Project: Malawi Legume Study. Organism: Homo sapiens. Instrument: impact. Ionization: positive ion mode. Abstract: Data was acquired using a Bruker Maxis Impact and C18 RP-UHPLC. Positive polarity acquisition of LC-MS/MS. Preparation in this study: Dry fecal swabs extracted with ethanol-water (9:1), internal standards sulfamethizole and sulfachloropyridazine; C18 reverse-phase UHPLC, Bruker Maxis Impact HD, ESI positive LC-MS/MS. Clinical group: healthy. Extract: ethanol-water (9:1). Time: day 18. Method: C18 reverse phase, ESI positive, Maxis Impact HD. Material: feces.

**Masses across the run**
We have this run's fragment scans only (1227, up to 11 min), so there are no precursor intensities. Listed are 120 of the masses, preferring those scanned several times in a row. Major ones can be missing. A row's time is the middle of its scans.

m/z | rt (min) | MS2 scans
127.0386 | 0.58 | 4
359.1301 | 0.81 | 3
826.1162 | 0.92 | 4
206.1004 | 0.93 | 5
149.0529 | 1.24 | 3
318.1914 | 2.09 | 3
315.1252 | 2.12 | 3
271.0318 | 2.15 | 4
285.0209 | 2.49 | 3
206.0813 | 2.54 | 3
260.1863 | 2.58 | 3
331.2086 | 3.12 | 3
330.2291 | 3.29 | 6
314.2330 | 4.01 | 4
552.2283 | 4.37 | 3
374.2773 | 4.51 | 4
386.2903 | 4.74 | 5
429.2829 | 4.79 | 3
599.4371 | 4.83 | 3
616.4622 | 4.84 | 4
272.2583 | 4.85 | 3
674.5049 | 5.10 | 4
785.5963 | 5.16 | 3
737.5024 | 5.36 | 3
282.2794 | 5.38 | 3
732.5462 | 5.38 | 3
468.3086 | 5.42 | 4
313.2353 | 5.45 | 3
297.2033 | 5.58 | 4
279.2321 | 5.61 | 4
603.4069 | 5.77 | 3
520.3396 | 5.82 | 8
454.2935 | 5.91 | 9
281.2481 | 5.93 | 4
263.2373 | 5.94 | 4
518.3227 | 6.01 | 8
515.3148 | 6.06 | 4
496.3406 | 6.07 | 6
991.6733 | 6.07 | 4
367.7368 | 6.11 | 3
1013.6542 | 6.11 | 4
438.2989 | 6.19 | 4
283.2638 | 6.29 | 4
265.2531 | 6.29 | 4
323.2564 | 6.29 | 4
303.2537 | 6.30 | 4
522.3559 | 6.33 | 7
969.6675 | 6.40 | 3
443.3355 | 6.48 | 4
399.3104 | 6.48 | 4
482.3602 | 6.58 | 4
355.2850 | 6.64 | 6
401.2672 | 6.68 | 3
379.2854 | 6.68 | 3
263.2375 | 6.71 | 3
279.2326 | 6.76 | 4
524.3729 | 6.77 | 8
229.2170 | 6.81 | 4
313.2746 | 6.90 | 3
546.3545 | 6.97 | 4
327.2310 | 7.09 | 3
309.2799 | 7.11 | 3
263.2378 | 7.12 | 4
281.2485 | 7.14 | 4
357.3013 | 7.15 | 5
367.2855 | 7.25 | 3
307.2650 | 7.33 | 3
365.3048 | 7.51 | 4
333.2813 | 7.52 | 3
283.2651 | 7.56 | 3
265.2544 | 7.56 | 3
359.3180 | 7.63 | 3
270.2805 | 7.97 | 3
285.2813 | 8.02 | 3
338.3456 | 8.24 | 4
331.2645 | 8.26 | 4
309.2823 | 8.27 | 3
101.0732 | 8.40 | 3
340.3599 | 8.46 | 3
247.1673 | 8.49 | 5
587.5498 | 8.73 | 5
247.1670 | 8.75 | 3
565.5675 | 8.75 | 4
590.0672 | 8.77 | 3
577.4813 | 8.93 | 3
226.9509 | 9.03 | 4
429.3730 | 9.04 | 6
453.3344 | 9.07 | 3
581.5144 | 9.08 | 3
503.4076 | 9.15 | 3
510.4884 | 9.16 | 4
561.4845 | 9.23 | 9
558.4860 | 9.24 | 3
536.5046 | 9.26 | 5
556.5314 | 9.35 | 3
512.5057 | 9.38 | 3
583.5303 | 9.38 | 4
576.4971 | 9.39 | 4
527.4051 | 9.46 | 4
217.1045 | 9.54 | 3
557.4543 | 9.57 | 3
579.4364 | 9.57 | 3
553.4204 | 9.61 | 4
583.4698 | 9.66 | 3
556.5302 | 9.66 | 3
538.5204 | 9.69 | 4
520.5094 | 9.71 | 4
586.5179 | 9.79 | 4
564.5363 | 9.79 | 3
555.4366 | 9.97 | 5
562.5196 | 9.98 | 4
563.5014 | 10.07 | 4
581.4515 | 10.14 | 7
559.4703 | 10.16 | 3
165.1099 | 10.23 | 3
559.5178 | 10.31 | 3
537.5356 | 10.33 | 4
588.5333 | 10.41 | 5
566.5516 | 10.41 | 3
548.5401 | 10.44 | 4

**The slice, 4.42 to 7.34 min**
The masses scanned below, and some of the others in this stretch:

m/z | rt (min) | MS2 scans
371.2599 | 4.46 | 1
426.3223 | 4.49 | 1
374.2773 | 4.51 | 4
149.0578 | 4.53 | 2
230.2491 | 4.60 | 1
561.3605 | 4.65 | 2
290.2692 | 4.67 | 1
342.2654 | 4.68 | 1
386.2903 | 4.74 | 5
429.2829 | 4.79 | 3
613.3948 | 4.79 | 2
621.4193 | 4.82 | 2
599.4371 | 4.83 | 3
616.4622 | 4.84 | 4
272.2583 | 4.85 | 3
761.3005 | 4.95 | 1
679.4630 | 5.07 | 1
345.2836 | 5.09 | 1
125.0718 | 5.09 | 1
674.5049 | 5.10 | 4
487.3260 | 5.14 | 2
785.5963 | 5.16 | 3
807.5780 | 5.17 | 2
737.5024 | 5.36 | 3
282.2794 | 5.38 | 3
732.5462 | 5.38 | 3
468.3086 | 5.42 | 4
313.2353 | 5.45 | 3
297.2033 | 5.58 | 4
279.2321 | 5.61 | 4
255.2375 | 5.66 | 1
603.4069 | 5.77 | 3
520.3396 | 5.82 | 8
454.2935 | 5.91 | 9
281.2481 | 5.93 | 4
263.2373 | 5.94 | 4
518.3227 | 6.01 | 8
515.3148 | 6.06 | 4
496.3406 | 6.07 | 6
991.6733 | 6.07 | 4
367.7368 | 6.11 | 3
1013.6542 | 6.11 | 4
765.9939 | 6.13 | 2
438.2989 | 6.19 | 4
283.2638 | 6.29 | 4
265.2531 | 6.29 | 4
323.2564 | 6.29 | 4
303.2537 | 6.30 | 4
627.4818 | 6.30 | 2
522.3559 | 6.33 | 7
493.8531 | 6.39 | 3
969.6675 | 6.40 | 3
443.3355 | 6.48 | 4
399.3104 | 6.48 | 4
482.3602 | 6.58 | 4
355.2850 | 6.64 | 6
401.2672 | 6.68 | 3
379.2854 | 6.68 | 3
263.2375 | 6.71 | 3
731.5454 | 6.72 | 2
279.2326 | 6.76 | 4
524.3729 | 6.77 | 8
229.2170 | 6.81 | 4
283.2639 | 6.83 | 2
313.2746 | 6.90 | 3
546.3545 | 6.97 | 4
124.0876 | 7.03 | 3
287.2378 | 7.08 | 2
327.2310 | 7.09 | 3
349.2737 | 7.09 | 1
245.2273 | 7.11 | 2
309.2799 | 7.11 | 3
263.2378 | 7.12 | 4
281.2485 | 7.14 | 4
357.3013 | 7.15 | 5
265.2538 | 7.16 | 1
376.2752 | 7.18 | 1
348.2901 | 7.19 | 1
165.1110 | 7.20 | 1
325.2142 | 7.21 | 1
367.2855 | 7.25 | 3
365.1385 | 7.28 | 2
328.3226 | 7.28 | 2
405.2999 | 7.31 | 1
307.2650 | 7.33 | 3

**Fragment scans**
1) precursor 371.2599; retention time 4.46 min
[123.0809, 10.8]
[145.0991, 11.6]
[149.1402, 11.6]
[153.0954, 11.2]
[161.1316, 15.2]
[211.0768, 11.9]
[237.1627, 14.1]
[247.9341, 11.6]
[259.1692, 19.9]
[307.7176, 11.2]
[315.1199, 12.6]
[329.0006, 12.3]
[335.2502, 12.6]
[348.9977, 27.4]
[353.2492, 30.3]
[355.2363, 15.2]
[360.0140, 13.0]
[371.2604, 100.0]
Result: Ion formula probably C24H35O3+.

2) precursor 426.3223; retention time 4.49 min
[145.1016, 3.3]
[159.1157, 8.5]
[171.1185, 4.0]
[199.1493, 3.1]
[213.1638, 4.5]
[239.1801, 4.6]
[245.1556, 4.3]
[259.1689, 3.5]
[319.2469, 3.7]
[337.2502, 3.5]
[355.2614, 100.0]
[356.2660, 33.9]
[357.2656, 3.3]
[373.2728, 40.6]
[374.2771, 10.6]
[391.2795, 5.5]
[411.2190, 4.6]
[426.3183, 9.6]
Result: C24H44NO5+; most likely C24H40O5 as [M+NH4]+. No structure assigned. This scan alone may not settle the call.
Ranked candidates for C24H40O5 [M+NH4]+:
- Muricholic acid, CC(CCC(=O)O)C1CCC2C3C(O)C(O)C4CC(O)CCC4(C)C3CCC12C, p=24%
- 1,3,12-Trihydroxycholan-24-oic acid, CC(CCC(=O)O)C1CCC2C3CCC4CC(O)CC(O)C4(C)C3CC(O)C12C, p=7%
- cholic acid, CC(CCC(=O)O)C1CCC2C3C(O)CC4CC(O)CCC4(C)C3CC(O)C12C, p=7%
- 1beta,3alpha,7alpha-Trihydroxy-5beta-cholan-24-oic Acid, CC(CCC(=O)O)C1CCC2C3C(O)CC4CC(O)CC(O)C4(C)C3CCC12C, p=3%
- none of these, p=59%
Fragment ions:
- 213.1638 = C16H21+
- 355.2614 = C24H35O2+
- 373.2728 = C24H37O3+
- 426.3183 = C24H44NO5+ precursor

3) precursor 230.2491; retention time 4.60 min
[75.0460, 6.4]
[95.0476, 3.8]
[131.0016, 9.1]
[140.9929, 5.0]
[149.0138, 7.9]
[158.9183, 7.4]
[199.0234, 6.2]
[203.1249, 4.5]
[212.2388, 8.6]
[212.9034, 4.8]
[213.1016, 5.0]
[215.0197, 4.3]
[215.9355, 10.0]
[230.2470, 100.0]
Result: Ion formula probably C14H32NO+. This scan alone may not settle the call.

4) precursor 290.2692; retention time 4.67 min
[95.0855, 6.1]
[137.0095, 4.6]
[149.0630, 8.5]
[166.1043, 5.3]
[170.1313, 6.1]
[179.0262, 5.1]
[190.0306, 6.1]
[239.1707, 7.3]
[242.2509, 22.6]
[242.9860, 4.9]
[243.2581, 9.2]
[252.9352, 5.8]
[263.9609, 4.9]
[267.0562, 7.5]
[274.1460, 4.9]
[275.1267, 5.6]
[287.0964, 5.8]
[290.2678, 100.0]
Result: Ion formula probably C16H36NO3+. This scan alone may not settle the call.

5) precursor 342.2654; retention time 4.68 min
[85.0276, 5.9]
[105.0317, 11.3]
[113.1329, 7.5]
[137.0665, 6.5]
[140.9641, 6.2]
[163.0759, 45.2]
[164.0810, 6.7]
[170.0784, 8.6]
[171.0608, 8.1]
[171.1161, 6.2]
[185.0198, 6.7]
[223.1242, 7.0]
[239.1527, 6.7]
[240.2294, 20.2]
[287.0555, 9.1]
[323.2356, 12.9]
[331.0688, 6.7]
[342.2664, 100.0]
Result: Ion formula probably C19H36NO4+. This scan alone may not settle the call.

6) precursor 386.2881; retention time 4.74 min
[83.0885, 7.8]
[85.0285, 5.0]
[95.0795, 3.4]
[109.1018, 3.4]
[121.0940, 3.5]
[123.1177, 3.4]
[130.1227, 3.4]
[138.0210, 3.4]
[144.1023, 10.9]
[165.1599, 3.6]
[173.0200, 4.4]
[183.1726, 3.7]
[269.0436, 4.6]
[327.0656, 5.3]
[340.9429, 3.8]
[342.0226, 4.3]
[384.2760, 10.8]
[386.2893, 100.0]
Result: Composition C21H40NO5+; not identified further. This scan alone may not settle the call.

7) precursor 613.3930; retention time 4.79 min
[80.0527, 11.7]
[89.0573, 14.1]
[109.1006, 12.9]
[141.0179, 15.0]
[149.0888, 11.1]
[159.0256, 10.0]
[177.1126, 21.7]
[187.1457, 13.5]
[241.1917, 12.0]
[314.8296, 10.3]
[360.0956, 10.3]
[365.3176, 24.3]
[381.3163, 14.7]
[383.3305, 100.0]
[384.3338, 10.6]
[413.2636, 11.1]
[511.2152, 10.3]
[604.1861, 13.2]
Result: Composition C33H57O10+; not identified further. This scan alone may not settle the call. Some main peaks are unassigned, so the spectrum may be mixed.

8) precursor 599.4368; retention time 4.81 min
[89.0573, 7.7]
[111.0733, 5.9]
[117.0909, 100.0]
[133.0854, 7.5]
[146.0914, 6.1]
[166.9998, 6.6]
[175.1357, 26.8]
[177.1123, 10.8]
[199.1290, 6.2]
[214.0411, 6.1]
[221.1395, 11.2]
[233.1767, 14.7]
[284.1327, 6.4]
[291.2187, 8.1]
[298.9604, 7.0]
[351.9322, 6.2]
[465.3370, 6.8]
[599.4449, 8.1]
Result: [M+H]+ of C30H62O11; best candidate, uncertain: PPG (10), CC(O)COC(C)COC(C)COC(C)COC(C)COC(C)COC(C)COC(C)COC(C)COC(C)CO. Class: Organooxygen compounds.
Ranked candidates for C30H62O11 [M+H]+:
- PPG (10), CC(O)COC(C)COC(C)COC(C)COC(C)COC(C)COC(C)COC(C)COC(C)COC(C)CO, p=53%
- CC(O)COC(C)COC(C)COC(C)COC(C)COCC(C)OCC(C)OCC(C)OCC(C)OCC(C)O, p=18%
- none of these, p=29%
Fragment ions:
- 117.0909 = C6H13O2+
- 133.0854 = C6H13O3+
- 177.1123 = C8H17O4+
- 221.1395 = C10H21O5+

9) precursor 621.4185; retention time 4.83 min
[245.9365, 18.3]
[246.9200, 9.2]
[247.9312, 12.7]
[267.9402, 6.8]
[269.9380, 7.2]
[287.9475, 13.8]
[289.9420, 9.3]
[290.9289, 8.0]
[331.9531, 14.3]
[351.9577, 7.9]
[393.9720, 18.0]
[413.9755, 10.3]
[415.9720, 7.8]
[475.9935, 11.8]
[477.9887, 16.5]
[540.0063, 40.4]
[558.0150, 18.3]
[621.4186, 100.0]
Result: Comes out with scan 8, and the two masses fit one molecule, C30H62O11, as [M+H]+ there and [M+Na]+ here. So this ion is probably C30H62NaO11+.

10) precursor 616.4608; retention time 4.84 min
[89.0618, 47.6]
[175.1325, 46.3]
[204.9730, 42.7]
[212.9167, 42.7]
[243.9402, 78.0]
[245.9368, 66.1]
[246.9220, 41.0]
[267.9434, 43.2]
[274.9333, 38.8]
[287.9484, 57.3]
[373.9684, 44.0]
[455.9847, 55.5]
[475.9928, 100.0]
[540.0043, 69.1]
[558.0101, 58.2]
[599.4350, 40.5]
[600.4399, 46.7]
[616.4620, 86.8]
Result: Elutes with scan 8, and the two masses fit one molecule, C30H62O11, as [M+H]+ there and [M+NH4]+ here. The ion is then C30H66NO11+.

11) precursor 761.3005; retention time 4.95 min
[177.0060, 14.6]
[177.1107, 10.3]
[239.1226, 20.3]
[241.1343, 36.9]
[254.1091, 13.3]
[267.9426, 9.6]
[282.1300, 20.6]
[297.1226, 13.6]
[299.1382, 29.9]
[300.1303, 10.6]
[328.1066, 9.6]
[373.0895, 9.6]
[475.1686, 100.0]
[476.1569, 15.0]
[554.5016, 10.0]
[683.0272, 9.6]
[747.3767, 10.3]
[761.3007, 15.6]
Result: C39H45N4O12+; most likely C39H44N4O12 as [M+H]+. No structure assigned. This scan alone may not settle the call.
Ranked candidates for C39H44N4O12 [M+H]+:
- Bilirubin glucuronide, C=CC1=C(C)C(=Cc2[nH]c(Cc3[nH]c(C=C4NC(=O)C(C)=C4C=C)c(C)c3CCC(=O)O)c(CCC(=O)OC3OC(C(=O)O)C(O)C(O)C3O)c2C)NC1=O, p=25%
- mono(glucosyluronic acid)bilirubin, C=CC1=C(C)C(=Cc2[nH]c(Cc3[nH]c(C=C4NC(=O)C(C)=C4C=C)c(C)c3CCC(=O)OC3OC(C(=O)O)C(O)C(O)C3O)c(CCC(=O)O)c2C)NC1=O, p=11%
- C=CC1=C(C)C(=Cc2[nH]c(Cc3[nH]c(C=C4NC(=O)C(C)=C4C=C)c(C)c3CCC(=O)O)c(CCC(=O)OC3C(O)OC(C(=O)O)C(O)C3O)c2C)NC1=O, p=5%
- C=CC1=C(C)C(=Cc2[nH]c(Cc3[nH]c(C=C4NC(=O)C(C)=C4C=C)c(C)c3CCC(=O)OC3C(O)C(O)OC(C(=O)O)C3O)c(CCC(=O)O)c2C)NC1=O, p=3%
- C=CC1=C(C)C(=CC2=NC(Cc3[nH]c(C=C4NC(=O)C(C)=C4C=C)c(C)c3CCC(=O)OC3OC(C(=O)O)C(O)C(O)C3O)C(CCC(=O)O)=C2C)NC1=O, p=3%
- none of these, p=53%
Fragment ions:
- 239.1226 = C8H19N2O6+
- 241.1343 = C15H17N2O+
- 254.1091 = C20H14+•
- 282.1300 = C9H20N3O7+
- 297.1226 = C17H17N2O3+
- 299.1382 = C17H19N2O3+
- 300.1303 = C10H22NO9+
- 328.1066 = C20H14N3O2+
- 373.0895 = C14H17N2O10+
- 475.1686 = C18H27N4O11+
- 476.1569 = C23H26NO10+
- 761.3007 = C39H45N4O12+ precursor

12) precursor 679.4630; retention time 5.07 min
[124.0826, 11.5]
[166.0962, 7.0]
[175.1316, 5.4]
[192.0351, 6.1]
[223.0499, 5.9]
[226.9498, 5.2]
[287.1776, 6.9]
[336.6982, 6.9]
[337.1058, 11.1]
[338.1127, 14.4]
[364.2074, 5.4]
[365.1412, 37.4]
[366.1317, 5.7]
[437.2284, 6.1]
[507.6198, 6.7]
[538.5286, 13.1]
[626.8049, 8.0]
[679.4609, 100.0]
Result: Ion formula probably C33H68NaO12+. This ion alone may not settle the call.

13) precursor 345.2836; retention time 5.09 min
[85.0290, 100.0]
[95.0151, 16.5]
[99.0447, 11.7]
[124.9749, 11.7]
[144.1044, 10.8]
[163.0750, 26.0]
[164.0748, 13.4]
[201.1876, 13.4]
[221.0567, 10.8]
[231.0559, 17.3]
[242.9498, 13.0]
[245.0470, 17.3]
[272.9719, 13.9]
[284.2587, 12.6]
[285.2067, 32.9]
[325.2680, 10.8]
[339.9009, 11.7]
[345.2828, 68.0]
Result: Ion formula probably C19H38NO4+. The selected precursor is its M+1 isotope peak.

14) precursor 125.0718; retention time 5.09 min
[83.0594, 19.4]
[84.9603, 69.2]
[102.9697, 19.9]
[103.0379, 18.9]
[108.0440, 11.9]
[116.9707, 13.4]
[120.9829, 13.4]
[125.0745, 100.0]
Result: Ion formula probably C6H9N2O+. This scan alone may not settle the call.

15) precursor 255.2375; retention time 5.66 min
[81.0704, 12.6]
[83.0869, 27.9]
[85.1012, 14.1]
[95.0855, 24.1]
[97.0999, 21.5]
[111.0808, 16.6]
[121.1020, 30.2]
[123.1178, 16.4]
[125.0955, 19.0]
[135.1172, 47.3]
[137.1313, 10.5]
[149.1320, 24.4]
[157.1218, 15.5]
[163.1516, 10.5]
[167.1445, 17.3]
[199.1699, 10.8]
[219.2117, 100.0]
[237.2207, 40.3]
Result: Formula: undetermined. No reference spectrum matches.

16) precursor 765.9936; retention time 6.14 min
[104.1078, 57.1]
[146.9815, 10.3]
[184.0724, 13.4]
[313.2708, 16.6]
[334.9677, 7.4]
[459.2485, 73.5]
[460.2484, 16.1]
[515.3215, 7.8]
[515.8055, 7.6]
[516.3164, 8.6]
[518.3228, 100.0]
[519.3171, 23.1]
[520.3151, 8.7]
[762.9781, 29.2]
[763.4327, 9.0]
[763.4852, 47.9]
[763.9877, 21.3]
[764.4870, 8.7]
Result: Low-mass fragments fit 104.1078 C5H14NO+. Formula: undetermined. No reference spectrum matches.

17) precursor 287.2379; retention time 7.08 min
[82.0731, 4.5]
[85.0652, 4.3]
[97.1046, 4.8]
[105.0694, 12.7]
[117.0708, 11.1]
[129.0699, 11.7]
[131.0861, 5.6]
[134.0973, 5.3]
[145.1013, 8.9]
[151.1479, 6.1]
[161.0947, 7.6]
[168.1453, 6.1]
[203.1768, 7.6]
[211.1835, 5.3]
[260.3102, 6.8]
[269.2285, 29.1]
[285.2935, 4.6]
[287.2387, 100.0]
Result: Composition C20H31O+; not identified further.

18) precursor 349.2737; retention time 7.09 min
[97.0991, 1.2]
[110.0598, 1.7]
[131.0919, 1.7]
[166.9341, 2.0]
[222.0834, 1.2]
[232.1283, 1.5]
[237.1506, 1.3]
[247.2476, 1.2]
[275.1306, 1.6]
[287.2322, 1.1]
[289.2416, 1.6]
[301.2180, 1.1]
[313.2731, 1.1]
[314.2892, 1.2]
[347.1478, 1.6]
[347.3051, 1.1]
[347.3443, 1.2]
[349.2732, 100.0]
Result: Ion formula probably C22H37O3+. This scan alone may not settle the call.

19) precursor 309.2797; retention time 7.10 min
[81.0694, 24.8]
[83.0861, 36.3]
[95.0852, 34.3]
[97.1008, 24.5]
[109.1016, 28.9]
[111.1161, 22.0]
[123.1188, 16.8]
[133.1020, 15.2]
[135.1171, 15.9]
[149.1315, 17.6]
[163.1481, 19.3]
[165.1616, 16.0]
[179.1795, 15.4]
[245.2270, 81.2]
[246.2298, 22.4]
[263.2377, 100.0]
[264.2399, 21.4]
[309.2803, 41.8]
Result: A weak lead: FA 18:2 ethyl ester, C20H36O2, [M+H]+.
Fragment ions:
- 81.0694 = C6H9+
- 83.0861 = C6H11+
- 95.0852 = C7H11+
- 97.1008 = C7H13+
- 109.1016 = C8H13+
- 111.1161 = C8H15+
- 133.1020 = C10H13+
- 135.1171 = C10H15+
- 163.1481 = C12H19+
- 179.1795 = C13H23+
- 245.2270 = C18H29+
- 263.2377 = C18H31O+
- 309.2803 = C20H37O2+ precursor

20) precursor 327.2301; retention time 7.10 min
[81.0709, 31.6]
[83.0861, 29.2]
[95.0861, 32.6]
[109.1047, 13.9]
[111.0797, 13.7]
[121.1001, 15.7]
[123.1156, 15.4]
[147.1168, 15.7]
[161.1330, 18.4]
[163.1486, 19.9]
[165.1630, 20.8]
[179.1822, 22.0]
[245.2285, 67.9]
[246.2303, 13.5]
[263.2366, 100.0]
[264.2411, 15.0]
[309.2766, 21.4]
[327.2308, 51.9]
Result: Ion formula probably C20H32NaO2+. This scan alone may not settle the call.
Ranked candidates for C20H32O2 [M+Na]+:
- Copalic acid, C=C1CCC2C(C)(C)CCCC2(C)C1CCC(C)=CC(=O)O, p=12%
- none of these, p=88%
Fragment ions:
- 81.0709 = C6H9+
- 83.0861 = C6H11+
- 95.0861 = C7H11+
- 111.0797 = C7H11O+
- 147.1168 = C11H15+
- 161.1330 = C12H17+
- 163.1486 = C12H19+
- 165.1630 = C12H21+
- 263.2366 = C18H31O+
- 327.2308 = C20H32NaO2+ precursor

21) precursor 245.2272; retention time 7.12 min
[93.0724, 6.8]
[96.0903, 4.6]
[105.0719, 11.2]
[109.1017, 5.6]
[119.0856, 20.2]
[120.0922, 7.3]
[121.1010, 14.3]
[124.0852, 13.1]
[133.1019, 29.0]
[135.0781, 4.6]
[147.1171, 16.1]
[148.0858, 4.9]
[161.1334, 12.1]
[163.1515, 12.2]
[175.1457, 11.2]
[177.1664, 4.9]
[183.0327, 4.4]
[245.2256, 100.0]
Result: Composition C18H29+; not identified further.

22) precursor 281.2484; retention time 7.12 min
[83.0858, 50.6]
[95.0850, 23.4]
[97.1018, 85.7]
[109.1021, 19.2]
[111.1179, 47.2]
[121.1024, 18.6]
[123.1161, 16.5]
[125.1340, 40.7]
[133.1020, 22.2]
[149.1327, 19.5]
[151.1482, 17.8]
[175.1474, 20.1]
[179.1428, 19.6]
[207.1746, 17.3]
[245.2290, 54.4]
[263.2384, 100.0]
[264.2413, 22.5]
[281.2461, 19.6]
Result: C18H33O2+; most likely C18H32O2 as [M+H]+. No structure assigned. Class: Fatty Acyls.
Fragment ions:
- 83.0858 = C6H11+
- 95.0850 = C7H11+
- 97.1018 = C7H13+
- 109.1021 = C8H13+
- 111.1179 = C8H15+
- 123.1161 = C9H15+
- 133.1020 = C10H13+
- 149.1327 = C11H17+
- 151.1482 = C11H19+
- 179.1428 = C12H19O+
- 207.1746 = C14H23O+
- 263.2384 = C18H31O+
- 281.2461 = C18H33O2+ precursor

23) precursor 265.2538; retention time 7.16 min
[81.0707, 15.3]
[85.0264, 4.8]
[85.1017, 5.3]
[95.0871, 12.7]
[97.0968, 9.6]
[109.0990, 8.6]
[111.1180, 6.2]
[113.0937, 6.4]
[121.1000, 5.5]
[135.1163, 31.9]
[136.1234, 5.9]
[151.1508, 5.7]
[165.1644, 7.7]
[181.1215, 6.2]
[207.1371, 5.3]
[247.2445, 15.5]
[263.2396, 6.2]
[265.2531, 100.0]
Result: Composition C18H33O+; not identified further.

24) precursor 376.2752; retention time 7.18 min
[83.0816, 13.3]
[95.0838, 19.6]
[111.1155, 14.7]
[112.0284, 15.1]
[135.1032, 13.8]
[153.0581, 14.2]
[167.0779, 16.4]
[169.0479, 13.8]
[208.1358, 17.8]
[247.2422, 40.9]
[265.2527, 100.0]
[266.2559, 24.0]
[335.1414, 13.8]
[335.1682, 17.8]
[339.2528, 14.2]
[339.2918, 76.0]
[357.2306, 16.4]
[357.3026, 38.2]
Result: Formula: undetermined. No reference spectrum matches.

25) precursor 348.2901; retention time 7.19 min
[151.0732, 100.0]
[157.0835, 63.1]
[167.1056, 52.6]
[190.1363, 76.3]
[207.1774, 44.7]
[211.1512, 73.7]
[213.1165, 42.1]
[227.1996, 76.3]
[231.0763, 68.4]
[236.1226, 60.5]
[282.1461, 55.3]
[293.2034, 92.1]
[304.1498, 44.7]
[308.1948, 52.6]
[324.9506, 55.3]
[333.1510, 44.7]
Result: Ion formula probably C22H38NO2+. Some main peaks are unassigned, so the spectrum may be mixed.

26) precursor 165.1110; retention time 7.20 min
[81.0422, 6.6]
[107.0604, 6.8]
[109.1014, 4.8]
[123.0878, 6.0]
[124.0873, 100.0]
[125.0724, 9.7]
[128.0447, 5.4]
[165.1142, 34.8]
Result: Ion formula probably C8H13N4+.
Fragment ions:
- 107.0604 = C6H7N2+
- 124.0873 = C6H10N3+
- 165.1142 = C8H13N4+ precursor

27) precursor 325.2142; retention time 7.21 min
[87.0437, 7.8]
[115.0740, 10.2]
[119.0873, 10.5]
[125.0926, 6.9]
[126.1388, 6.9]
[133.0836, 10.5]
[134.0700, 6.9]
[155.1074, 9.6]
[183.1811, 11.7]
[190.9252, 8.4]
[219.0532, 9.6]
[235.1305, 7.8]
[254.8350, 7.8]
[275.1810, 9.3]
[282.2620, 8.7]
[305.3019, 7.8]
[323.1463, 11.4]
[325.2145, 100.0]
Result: Appears at about the same time as scan 22, and the two masses fit one molecule, C18H32O2, as [M+H]+ there and [M+2Na-H]+ here. Going by this scan only: Ion formula probably C20H30NaO2+. This ion alone may not settle the call.

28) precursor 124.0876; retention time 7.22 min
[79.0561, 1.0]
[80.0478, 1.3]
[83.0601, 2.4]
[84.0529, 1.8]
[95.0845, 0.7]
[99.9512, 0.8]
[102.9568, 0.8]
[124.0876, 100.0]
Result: Composition C6H10N3+; not identified further. This scan alone may not settle the call.

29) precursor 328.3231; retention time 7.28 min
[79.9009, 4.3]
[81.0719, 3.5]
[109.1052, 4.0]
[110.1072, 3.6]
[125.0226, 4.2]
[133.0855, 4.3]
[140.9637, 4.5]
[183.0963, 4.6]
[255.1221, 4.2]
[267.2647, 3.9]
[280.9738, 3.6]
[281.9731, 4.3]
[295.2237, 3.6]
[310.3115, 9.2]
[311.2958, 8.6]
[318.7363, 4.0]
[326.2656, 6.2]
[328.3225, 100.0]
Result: Ion formula probably C20H42NO2+.

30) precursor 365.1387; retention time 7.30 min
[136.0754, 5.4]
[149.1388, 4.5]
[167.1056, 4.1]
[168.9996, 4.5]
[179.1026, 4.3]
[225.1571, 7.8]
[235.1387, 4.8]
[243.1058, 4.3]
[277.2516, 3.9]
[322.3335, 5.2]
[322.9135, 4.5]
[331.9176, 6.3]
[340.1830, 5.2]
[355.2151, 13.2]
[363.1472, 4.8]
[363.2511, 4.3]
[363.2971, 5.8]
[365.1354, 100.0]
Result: Ion formula probably C20H22NaO5+. This ion alone may not settle the call.

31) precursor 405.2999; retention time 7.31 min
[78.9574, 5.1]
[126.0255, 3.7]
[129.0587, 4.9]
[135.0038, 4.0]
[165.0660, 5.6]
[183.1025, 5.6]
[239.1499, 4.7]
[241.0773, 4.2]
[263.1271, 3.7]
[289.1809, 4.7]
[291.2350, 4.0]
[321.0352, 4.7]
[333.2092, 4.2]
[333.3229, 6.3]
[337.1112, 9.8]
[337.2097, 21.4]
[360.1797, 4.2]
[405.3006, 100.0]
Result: Ion formula probably C23H42NaO4+. This ion alone may not settle the call.

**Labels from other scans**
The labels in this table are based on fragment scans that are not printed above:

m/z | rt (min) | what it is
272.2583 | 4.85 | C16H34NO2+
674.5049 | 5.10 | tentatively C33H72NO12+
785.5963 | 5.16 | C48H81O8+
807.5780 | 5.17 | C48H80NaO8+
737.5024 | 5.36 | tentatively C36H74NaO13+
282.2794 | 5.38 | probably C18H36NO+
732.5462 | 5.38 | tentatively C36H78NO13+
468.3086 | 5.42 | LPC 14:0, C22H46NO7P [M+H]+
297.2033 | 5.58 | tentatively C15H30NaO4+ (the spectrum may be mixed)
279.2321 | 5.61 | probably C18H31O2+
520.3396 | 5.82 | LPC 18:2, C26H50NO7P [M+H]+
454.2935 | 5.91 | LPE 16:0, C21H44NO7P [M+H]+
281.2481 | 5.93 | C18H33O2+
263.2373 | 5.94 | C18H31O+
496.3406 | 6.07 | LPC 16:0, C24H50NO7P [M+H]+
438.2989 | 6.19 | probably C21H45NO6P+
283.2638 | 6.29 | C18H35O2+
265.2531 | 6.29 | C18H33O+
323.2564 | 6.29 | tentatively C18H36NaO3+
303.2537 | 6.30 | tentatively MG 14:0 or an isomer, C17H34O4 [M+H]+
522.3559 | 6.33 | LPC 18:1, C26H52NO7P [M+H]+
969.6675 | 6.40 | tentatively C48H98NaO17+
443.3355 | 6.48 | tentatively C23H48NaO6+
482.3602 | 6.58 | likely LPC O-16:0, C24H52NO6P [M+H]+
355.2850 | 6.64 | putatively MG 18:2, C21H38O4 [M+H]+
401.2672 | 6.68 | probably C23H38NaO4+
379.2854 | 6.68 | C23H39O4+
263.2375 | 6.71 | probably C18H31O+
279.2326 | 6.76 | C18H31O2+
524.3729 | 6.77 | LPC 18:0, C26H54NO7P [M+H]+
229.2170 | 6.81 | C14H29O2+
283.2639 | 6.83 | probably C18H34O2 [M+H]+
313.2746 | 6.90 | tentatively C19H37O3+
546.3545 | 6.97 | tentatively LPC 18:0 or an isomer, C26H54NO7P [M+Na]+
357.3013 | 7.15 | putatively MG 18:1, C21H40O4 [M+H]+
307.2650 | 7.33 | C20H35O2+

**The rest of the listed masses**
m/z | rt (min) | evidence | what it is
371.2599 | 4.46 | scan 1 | tentatively C24H35O3+
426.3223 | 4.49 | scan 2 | probably C24H40O5 [M+NH4]+
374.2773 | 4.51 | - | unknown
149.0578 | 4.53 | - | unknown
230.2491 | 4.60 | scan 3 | tentatively C14H32NO+
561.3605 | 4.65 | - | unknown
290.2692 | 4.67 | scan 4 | tentatively C16H36NO3+
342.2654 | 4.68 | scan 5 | tentatively C19H36NO4+
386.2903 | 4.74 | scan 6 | probably C21H40NO5+
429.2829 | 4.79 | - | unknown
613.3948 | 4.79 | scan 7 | probably C33H57O10+ (the spectrum may be mixed)
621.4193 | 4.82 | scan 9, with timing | probably [M+Na]+ of the molecule that gives 599.4371 (tentatively PPG (10)), usually a lab contaminant
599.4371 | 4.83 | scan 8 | tentatively PPG (10), C30H62O11 [M+H]+, usually a lab contaminant
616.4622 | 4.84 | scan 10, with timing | probably [M+NH4]+ of the molecule that gives 599.4371 (tentatively PPG (10)), usually a lab contaminant
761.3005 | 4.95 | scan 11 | probably C39H44N4O12 [M+H]+
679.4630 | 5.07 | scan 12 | tentatively C33H68NaO12+
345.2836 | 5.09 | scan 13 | perhaps an isotope peak of C19H38NO4+
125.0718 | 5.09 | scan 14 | tentatively C6H9N2O+
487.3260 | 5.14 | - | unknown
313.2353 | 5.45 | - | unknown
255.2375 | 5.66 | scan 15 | unknown
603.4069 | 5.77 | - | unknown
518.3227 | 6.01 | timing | probably [M+Na]+ of the molecule that gives 496.3406 (LPC 16:0)
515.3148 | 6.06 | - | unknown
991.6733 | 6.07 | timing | probably [2M+H]+ of the molecule that gives 496.3406 (LPC 16:0)
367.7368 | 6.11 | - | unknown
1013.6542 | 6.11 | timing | probably [2M+Na]+ of the molecule that gives 496.3406 (LPC 16:0)
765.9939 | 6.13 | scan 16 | unknown
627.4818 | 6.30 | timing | probably [2M+Na]+ of the molecule that gives 303.2537 (tentatively MG 14:0 or an isomer)
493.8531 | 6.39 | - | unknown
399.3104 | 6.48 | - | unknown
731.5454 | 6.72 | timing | probably [2M+Na]+ of the molecule that gives 355.2850 (putatively MG 18:2)
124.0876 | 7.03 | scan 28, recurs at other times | probably C6H10N3+ (perhaps background, or a peak's tail)
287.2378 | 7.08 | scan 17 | probably C20H31O+
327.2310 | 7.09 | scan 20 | tentatively C20H32NaO2+
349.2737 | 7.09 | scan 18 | tentatively C22H37O3+
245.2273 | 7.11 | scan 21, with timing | probably [M+H-2H2O]+ of the molecule that gives 281.2485 (C18H32O2)
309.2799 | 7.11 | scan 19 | tentatively FA 18:2 ethyl ester, C20H36O2 [M+H]+
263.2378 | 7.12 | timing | probably [M+H-H2O]+ of the molecule that gives 281.2485 (C18H32O2)
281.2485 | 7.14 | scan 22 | probably C18H32O2 [M+H]+
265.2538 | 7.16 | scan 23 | probably C18H33O+
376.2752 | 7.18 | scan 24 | unknown
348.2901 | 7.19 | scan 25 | tentatively C22H38NO2+ (the spectrum may be mixed)
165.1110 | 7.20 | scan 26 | tentatively C8H13N4+
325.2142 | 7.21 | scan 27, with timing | tentatively C20H30NaO2+, though it may just be [M+2Na-H]+ of the molecule that gives 281.2485 (C18H32O2)
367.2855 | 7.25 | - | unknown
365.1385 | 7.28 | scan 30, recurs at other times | tentatively C20H22NaO5+ (perhaps background, or a peak's tail)
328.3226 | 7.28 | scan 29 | tentatively C20H42NO2+
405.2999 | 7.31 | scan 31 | tentatively C23H42NaO4+

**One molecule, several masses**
- At 4.83 min, 3 masses probably come from one molecule, tentatively PPG (10) (C30H62O11), usually a lab contaminant: 599.4371 [M+H]+, 621.4193 [M+Na]+ and 616.4622 [M+NH4]+.
- At 6.07 min, 4 masses probably come from one molecule, LPC 16:0 (C24H50NO7P): 496.3406 [M+H]+, 518.3227 [M+Na]+, 991.6733 [2M+H]+ and 1013.6542 [2M+Na]+.
- At 6.30 min, 2 masses probably come from one molecule, tentatively MG 14:0 or an isomer (C17H34O4): 303.2537 [M+H]+ and 627.4818 [2M+Na]+.
- At 6.64 min, 2 masses probably come from one molecule, putatively MG 18:2 (C21H38O4): 355.2850 [M+H]+ and 731.5454 [2M+Na]+.
- At 7.14 min, 3 masses probably come from one molecule, C18H32O2: 281.2485 [M+H]+, 263.2378 [M+H-H2O]+ and 245.2273 [M+H-2H2O]+.